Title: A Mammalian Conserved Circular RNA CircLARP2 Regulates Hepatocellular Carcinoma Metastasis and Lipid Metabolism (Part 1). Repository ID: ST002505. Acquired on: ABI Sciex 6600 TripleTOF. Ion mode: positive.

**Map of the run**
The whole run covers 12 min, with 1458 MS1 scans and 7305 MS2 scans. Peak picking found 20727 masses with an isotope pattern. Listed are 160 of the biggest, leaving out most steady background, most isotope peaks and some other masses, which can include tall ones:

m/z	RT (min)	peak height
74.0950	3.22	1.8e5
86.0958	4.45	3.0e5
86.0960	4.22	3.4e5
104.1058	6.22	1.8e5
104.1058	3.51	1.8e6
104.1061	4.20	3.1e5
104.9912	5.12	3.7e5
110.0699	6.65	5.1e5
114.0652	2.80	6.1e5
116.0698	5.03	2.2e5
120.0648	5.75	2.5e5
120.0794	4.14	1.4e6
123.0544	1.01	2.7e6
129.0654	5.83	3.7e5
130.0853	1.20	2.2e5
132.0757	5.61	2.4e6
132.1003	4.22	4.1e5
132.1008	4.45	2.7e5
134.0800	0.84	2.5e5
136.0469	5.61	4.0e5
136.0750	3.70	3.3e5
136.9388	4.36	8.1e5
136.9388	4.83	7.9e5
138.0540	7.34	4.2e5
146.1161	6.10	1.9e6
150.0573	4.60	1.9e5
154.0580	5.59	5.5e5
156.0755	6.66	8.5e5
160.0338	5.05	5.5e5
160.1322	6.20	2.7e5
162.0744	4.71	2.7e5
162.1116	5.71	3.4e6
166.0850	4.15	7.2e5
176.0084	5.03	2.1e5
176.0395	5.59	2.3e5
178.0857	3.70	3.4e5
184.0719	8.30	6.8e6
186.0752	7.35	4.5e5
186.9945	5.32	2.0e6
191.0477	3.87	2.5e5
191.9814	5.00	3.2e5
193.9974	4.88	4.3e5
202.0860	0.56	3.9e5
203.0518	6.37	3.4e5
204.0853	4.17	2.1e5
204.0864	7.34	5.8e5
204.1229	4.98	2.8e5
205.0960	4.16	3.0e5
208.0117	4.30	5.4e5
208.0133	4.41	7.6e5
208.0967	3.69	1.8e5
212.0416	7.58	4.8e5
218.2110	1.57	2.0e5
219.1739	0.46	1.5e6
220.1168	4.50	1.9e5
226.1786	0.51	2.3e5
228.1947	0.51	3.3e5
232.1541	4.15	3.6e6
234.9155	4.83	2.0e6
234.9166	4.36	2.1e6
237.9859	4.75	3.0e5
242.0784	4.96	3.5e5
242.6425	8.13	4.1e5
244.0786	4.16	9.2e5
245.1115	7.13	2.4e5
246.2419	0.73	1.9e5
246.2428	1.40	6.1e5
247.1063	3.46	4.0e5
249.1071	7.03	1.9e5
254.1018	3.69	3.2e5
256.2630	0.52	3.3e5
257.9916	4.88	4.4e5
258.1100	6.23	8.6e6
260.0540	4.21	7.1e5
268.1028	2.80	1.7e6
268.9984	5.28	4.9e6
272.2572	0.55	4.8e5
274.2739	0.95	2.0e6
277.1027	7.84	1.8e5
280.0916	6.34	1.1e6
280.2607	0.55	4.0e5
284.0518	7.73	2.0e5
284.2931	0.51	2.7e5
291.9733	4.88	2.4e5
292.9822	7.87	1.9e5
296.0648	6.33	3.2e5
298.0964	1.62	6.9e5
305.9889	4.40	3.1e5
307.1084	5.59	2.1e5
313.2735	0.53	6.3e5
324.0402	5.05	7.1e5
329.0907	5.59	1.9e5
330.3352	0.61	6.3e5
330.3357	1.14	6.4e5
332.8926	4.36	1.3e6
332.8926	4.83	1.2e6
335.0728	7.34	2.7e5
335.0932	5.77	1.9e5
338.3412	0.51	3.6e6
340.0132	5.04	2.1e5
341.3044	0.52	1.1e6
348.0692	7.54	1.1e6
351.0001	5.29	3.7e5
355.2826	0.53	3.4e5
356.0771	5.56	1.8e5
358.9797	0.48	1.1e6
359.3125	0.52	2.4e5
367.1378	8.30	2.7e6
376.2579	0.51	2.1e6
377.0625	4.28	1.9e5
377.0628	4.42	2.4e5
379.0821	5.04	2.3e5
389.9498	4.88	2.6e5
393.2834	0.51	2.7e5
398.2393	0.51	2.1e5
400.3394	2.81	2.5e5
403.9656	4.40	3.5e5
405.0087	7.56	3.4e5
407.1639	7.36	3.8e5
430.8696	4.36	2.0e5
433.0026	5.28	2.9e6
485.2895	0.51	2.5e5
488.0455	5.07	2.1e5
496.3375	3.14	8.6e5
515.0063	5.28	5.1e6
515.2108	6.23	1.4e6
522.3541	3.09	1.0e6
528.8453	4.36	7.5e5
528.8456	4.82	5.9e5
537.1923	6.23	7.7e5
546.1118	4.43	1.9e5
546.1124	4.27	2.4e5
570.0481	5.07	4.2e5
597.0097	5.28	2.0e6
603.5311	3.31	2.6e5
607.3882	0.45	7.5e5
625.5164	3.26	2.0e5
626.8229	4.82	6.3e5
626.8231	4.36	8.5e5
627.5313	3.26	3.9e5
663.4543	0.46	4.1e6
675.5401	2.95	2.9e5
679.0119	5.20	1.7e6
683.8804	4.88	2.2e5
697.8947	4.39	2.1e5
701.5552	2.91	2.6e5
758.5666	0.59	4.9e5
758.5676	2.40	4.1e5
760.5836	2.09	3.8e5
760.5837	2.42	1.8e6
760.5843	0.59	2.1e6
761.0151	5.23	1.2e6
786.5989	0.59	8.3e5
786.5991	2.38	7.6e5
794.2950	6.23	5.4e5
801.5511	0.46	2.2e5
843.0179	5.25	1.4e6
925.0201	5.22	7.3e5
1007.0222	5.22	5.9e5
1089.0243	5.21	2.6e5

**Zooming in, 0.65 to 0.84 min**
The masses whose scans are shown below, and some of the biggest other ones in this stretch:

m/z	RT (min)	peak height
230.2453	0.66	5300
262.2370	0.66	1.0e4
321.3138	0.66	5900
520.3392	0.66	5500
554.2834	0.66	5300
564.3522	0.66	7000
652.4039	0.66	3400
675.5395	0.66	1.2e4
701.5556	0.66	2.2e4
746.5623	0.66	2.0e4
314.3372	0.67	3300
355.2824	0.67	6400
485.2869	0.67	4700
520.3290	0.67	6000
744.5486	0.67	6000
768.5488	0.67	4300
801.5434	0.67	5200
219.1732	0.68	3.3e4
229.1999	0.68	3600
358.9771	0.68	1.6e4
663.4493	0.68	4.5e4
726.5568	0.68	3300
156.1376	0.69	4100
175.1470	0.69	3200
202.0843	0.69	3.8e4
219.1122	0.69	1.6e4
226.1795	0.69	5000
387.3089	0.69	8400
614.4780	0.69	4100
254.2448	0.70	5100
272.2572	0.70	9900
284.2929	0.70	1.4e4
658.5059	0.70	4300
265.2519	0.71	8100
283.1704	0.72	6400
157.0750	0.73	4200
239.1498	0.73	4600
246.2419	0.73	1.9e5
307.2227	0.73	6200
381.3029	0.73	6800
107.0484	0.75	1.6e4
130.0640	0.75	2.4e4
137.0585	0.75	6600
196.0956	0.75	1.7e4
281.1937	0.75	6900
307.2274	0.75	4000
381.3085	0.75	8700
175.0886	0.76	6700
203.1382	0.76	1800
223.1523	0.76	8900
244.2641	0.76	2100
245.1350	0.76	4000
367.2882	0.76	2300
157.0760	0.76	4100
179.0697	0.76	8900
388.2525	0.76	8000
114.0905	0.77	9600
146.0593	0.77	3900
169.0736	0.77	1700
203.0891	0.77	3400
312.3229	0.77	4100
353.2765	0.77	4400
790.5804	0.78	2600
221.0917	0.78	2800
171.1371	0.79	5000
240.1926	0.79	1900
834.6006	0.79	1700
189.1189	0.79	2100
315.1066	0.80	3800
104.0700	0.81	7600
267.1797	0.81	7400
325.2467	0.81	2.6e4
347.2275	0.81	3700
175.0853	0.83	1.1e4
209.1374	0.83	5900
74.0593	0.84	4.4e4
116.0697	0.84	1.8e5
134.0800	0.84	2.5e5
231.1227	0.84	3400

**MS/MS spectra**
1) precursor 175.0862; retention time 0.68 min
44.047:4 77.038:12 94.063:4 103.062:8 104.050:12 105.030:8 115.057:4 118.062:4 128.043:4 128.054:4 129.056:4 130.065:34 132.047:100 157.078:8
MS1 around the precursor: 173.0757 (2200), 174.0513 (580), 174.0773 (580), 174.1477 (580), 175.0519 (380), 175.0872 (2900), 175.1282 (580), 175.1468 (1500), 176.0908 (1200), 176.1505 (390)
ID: Precursor loses CH3NO to 130.065. Fragments with one fitting formula: 130.065 C9H8N+, 104.050 C7H6N+. Possible markers: 130.065 (indole methylene). No confident formula. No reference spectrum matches.

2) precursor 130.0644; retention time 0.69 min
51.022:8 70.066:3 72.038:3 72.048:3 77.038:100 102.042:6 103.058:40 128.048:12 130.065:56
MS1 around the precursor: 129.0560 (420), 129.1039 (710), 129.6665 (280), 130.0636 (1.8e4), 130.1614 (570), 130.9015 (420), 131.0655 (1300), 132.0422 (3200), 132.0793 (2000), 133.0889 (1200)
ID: The ion is C9H8N+. This scan alone may not settle the call.
Fragment ions: 51.022: C4H3+ loss of C5H5N; 77.038: C6H5+ loss of C3H3N; 130.065: precursor

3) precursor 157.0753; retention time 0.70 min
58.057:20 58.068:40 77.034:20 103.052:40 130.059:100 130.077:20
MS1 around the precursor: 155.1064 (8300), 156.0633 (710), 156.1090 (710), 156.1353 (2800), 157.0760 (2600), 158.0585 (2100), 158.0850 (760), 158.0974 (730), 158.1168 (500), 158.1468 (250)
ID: Best ion formula, uncertain: C10H9N2+. This ion alone may not settle the call. Much of the strong signal is not assigned to this ion.

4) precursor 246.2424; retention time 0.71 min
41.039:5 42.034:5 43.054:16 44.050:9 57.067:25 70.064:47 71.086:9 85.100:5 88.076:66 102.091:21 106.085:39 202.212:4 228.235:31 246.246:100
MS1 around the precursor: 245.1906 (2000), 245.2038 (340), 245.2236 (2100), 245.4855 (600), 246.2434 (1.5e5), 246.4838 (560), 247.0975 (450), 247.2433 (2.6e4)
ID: Fragments with one fitting formula: 106.085 C4H12NO2+, 88.076 C4H10NO+, 85.100 C6H13+, 71.086 C5H11+, 44.050 C2H6N+, 43.054 C3H7+, 42.034 C2H4N+, 41.039 C3H5+. No confident formula. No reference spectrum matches.

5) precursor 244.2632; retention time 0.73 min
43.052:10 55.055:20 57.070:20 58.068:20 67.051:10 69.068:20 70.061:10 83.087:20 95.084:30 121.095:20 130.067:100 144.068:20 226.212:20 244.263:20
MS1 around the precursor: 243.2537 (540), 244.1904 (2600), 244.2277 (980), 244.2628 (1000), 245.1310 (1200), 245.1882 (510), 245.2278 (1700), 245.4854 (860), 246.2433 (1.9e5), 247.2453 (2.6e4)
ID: Fragments with one fitting formula: 57.070 C4H9+. No confident formula. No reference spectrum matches. The spectrum may be mixed.

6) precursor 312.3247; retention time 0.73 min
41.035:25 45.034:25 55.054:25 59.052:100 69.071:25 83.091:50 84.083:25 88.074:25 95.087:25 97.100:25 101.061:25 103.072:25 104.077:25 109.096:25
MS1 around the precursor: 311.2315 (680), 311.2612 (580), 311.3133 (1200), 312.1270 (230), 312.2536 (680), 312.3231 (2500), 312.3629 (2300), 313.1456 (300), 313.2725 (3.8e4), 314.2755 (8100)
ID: The ion is C20H42NO+. This ion alone may not settle the call. The spectrum may be mixed.

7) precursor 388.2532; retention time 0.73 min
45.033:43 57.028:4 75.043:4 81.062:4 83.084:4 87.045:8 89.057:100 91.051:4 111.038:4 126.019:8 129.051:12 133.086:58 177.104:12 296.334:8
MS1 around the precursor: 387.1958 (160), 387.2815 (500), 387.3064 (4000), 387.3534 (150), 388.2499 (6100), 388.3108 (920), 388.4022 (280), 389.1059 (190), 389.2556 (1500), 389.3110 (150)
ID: The ion is C16H38NO9+. This scan alone may not settle the call. Much of the strong signal is not assigned to this ion.

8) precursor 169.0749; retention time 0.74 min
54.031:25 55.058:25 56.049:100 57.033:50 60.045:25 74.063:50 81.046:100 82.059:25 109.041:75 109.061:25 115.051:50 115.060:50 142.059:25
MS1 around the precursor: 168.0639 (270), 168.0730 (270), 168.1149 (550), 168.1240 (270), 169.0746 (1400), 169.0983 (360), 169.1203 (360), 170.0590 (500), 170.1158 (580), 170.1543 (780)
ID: Fragments with one fitting formula: 81.046 C4H5N2+, 60.045 C2H6NO+. No confident formula. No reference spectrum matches.

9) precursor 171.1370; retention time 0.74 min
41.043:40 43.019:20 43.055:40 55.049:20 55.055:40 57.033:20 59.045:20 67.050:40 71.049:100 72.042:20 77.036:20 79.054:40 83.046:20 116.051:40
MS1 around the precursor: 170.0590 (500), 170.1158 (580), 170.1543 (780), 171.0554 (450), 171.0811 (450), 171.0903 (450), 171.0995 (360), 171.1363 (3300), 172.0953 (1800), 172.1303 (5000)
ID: Best ion formula, uncertain: C10H19O2+.

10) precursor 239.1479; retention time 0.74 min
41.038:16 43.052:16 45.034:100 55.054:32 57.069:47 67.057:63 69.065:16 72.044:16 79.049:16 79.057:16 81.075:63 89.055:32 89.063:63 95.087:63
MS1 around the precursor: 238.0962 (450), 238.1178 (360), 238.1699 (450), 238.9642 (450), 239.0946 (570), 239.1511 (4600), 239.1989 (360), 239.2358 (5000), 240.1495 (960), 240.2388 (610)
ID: Best ion formula, uncertain: C10H23O6+. Much of the strong signal is not assigned to this ion.

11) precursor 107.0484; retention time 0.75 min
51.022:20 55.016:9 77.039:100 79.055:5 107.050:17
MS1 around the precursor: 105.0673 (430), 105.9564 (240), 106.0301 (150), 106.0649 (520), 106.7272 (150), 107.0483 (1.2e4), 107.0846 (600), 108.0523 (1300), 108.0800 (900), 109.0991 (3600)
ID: The ion is C7H7O+.
Fragment ions: 51.022: C4H3+ loss of C3H4O; 55.016: C3H3O+ loss of C4H4; 77.039: C6H5+ loss of CH2O; 79.055: C6H7+ loss of CO; 107.050: precursor

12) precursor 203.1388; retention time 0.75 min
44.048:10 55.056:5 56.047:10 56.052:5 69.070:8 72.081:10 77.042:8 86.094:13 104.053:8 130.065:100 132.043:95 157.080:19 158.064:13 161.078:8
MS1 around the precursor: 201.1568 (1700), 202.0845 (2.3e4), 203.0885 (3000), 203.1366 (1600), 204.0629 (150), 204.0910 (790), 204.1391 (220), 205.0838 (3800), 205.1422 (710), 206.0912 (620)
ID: Best ion formula, uncertain: C9H19N2O3+. The call may need more than this one scan. Much of the strong signal is not assigned to this ion. The spectrum may be mixed.

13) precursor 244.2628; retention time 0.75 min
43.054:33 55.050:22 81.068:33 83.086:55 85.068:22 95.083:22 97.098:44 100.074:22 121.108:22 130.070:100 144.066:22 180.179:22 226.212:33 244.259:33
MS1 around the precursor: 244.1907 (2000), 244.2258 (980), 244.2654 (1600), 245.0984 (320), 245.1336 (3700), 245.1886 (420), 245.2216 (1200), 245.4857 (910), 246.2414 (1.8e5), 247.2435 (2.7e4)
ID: Fragments with one fitting formula: 43.054 C3H7+. No confident formula. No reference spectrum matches. The spectrum may be mixed.

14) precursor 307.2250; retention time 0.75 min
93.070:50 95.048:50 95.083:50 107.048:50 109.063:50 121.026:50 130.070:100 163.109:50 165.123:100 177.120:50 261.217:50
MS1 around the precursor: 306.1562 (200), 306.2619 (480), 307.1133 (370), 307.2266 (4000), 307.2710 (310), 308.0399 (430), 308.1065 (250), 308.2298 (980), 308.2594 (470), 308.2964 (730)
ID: Best ion formula, uncertain: C19H31O3+. The call may need more than this one scan. Much of the strong signal is not assigned to this ion.

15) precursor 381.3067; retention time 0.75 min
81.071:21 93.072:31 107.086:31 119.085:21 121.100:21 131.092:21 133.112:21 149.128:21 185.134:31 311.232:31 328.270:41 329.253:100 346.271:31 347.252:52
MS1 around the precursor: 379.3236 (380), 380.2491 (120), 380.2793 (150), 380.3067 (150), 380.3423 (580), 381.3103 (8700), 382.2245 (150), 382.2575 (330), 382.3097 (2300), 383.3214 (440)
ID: Precursor loses H2O + NH3 to 346.271. Fragments with one fitting formula: 107.086 C8H11+, 81.071 C6H9+. No confident formula. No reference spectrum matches.

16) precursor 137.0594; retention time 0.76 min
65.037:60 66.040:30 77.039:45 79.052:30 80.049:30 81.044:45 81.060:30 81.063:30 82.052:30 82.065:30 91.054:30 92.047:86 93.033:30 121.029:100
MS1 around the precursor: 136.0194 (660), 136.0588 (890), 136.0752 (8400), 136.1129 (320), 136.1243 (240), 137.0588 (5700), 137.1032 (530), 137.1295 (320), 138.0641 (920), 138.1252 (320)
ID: Best ion formula, uncertain: C8H9O2+. May be an in-source fragment. Much of the strong signal is not assigned to this ion.

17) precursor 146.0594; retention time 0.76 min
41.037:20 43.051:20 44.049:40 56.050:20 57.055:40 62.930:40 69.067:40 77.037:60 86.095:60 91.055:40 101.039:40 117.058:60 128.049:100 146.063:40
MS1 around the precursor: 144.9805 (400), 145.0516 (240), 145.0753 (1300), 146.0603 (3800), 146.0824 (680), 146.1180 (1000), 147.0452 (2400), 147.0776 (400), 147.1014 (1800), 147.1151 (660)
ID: The ion is C9H8NO+.

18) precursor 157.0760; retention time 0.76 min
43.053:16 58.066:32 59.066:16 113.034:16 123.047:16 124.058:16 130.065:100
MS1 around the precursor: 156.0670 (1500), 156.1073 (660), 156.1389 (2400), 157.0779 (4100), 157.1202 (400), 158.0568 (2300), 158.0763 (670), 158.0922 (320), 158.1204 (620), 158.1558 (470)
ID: Likely formula C10H8N2 ([M+H]+, ion C10H9N2+).

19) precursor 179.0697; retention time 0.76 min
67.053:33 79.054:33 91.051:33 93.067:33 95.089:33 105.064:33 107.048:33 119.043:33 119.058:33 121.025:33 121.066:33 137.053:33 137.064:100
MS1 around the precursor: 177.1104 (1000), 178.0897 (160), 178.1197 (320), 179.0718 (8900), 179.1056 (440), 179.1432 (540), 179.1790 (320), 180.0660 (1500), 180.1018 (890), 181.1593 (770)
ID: The ion is C10H11O3+. This ion alone may not settle the call. Much of the strong signal is not assigned to this ion.

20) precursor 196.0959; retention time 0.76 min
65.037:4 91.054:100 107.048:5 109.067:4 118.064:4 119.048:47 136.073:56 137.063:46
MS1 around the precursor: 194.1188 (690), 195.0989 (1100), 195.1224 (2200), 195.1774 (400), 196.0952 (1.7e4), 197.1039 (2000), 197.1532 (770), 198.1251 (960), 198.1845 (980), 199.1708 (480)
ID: C10H13NO3, seen as [M+H]+. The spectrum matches Tyrosine methyl ester, COC(=O)C(N)Cc1ccc(O)cc1 (MSI level 2). Class: Organic acids and derivatives / Carboxylic acids and derivatives.
Fragment ions: 91.054: C7H7+ benzyl/tropylium; 107.048: C7H7O+ hydroxybenzyl; 118.064: C8H8N+ loss of C2H6O3; 119.048: C8H7O+ loss of C2H7NO2

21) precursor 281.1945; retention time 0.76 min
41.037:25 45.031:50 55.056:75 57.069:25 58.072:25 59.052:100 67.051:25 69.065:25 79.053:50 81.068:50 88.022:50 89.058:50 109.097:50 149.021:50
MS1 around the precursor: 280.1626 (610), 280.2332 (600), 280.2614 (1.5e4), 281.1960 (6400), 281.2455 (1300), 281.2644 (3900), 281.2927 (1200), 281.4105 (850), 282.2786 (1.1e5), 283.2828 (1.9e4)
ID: Fragments with one fitting formula: 57.069 C4H9+, 41.037 C3H5+. No confident formula. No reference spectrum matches. The spectrum may be mixed.

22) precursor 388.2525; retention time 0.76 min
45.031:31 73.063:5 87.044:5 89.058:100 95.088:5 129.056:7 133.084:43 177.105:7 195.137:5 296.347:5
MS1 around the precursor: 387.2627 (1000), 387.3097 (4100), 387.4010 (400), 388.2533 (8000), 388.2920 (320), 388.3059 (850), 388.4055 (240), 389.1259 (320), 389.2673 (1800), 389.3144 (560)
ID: Best ion formula, uncertain: C16H38NO9+. The call may need more than this one scan. Much of the strong signal is not assigned to this ion.

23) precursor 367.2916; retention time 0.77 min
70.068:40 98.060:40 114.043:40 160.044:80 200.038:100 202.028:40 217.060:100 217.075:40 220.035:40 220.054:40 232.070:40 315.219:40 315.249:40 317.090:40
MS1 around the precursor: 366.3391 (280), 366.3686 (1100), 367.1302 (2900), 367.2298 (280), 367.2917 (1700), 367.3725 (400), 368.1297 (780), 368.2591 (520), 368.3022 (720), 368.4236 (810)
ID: No confident formula. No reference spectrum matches. The spectrum may be mixed.

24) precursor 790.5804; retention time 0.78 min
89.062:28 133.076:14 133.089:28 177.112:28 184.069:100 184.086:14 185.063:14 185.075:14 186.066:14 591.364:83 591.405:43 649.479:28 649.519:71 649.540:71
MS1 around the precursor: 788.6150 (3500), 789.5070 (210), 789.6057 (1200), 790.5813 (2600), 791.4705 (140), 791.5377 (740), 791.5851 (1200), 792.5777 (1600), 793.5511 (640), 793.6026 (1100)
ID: Best ion formula, uncertain: C46H81NO7P+. This scan alone may not settle the call.

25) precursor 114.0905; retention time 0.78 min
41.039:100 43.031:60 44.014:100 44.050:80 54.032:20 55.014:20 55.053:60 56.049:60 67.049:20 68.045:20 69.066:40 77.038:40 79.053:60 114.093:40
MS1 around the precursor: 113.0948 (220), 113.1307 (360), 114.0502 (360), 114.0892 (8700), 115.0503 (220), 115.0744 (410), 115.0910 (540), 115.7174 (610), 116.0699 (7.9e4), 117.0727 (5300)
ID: Likely Caprolactam, OC1=NCCCCC1 (C6H11NO, [M+H]+). Class: Lactams. This scan alone may not settle the call.
Structure candidates for C6H11NO [M+H]+, most likely first: Caprolactam, OC1=NCCCCC1, p=87%; Cyclohexanone oxime, ON=C1CCCCC1, p=3%; not listed, p=10%
Fragment ions: 41.039: C3H5+ loss of C3H7NO; 44.014: CH2NO+ loss of C5H10; 44.050: C2H6N+ loss of C4H6O; 55.053: C4H7+ loss of C2H5NO; 56.049: C3H6N+ loss of C3H6O; 79.053: C6H7+ loss of H2O + NH3

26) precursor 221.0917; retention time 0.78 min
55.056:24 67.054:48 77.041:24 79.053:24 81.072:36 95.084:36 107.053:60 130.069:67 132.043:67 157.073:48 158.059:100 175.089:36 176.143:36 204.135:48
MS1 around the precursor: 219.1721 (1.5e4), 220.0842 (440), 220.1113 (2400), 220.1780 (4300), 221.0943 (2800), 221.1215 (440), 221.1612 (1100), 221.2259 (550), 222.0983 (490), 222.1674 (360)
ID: Best ion formula, uncertain: C11H13N2O3+. Much of the strong signal is not assigned to this ion.

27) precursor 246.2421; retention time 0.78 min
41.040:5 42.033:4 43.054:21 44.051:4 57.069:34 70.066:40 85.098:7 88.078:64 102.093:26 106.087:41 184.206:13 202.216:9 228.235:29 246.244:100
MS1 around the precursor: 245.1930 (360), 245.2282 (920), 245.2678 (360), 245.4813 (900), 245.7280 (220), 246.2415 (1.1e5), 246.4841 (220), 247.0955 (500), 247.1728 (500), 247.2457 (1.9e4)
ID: The ion is C14H32NO2+.
Fragment ions: 43.054: C3H7+; 57.069: C4H9+; 184.206: C12H26N+ loss of C2H6O2; 202.216: C12H28NO+ loss of C2H4O; 246.244: precursor

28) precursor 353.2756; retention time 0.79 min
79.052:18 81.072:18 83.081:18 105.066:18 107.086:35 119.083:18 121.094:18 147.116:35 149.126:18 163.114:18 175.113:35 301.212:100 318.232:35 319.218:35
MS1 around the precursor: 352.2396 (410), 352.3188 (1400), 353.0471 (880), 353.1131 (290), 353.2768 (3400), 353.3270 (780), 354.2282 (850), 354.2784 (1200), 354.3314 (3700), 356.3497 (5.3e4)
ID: Fragments with one fitting formula: 147.116 C11H15+, 107.086 C8H11+. No confident formula. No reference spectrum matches.

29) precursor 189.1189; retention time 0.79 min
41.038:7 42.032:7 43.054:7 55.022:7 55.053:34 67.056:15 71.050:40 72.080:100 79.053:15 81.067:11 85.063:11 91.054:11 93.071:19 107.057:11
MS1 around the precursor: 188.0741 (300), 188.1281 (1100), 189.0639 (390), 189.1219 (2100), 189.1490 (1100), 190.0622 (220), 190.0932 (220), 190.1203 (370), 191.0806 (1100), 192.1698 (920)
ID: No confident formula. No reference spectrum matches.

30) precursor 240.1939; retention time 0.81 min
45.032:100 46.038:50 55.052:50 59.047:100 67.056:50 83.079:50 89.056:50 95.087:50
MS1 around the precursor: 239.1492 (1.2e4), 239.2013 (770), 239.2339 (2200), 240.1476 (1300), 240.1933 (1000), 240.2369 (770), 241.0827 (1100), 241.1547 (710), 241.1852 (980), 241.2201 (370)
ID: Best ion formula, uncertain: C12H27NNaO2+. This ion alone may not settle the call. Much of the strong signal is not assigned to this ion. The spectrum may be mixed.

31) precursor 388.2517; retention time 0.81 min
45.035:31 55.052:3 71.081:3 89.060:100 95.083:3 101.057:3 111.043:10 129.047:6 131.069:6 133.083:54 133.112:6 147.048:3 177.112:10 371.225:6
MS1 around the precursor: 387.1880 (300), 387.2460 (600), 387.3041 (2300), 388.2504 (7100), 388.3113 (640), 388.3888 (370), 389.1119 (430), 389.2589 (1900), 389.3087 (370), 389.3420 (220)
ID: Best ion formula, uncertain: C16H38NO9+. The call may need more than this one scan.
Structure candidates for C16H34O9 [M+NH4]+, most likely first: Octaethylene glycol, OCCOCCOCCOCCOCCOCCOCCOCCO, p=29%; not listed, p=71%
Fragment ions: 89.060: C4H9O2+; 111.043: C6H7O2+; 131.069: C6H11O3+; 177.112: C8H17O4+; 371.225: C16H35O9+ loss of NH3

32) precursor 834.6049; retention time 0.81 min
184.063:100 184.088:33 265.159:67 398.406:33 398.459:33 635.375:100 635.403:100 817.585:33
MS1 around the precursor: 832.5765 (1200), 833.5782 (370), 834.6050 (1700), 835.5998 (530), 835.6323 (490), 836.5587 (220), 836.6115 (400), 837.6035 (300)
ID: Best ion formula, uncertain: C48H85NO8P+. This scan alone may not settle the call.
Fragment ions: 265.159: C19H21O+; 635.375: C35H56O8P+; 635.403: C36H60O7P+

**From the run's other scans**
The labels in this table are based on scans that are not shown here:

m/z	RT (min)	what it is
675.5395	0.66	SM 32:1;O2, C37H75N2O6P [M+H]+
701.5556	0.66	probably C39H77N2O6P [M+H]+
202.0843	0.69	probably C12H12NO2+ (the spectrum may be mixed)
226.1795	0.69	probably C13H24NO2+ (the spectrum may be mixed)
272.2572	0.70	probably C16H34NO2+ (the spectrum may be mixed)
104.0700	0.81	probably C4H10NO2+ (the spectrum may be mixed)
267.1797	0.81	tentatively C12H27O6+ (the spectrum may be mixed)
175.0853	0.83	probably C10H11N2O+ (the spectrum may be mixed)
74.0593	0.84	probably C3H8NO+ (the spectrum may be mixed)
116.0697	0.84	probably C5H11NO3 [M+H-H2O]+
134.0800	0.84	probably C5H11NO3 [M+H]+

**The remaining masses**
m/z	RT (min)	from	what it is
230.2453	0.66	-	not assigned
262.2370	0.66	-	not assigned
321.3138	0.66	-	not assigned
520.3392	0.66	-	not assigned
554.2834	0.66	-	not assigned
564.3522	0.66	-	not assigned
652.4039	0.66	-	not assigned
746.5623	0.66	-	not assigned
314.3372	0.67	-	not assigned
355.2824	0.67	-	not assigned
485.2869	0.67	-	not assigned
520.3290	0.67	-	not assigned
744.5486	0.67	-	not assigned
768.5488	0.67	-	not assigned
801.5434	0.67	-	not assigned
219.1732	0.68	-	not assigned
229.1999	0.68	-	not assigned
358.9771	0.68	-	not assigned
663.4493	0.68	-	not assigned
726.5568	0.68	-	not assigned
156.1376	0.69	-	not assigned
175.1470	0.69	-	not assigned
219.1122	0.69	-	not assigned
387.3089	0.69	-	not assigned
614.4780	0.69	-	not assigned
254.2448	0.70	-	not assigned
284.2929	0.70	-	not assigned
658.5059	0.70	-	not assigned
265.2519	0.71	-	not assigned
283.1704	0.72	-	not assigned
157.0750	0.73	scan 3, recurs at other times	tentatively C10H9N2+ (the spectrum may be mixed) (perhaps background, or a peak's tail)
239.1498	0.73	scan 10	tentatively C10H23O6+ (the spectrum may be mixed)
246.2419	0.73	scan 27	C14H32NO2+
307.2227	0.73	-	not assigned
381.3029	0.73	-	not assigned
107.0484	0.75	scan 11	C7H7O+
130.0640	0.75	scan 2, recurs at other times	probably C9H8N+ (perhaps background, or a peak's tail)
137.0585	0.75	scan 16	tentatively C8H9O2+ (the spectrum may be mixed)
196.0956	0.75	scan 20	putatively Tyrosine methyl ester, C10H13NO3 [M+H]+
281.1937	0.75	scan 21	not assigned
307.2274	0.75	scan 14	tentatively C19H31O3+ (the spectrum may be mixed)
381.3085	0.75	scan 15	not assigned
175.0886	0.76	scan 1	not assigned
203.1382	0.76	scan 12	tentatively C9H19N2O3+ (the spectrum may be mixed)
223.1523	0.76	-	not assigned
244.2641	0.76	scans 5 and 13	not assigned
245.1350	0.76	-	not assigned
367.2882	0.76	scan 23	not assigned
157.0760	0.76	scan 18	probably C10H8N2 [M+H]+
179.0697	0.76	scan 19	probably C10H11O3+ (the spectrum may be mixed)
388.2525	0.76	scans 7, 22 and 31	probably C16H38NO9+ (the spectrum may be mixed)
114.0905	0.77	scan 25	likely Caprolactam, C6H11NO [M+H]+, usually a lab contaminant
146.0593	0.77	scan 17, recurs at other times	probably C9H8NO+ (perhaps background, or a peak's tail)
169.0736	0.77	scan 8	not assigned
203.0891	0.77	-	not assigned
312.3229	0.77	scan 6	probably C20H42NO+ (the spectrum may be mixed)
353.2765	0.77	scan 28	not assigned
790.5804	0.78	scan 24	tentatively C46H81NO7P+
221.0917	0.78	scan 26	tentatively C11H13N2O3+ (the spectrum may be mixed)
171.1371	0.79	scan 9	tentatively C10H19O2+
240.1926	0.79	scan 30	tentatively C12H27NNaO2+ (the spectrum may be mixed)
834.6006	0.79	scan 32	tentatively C48H85NO8P+
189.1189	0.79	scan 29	not assigned
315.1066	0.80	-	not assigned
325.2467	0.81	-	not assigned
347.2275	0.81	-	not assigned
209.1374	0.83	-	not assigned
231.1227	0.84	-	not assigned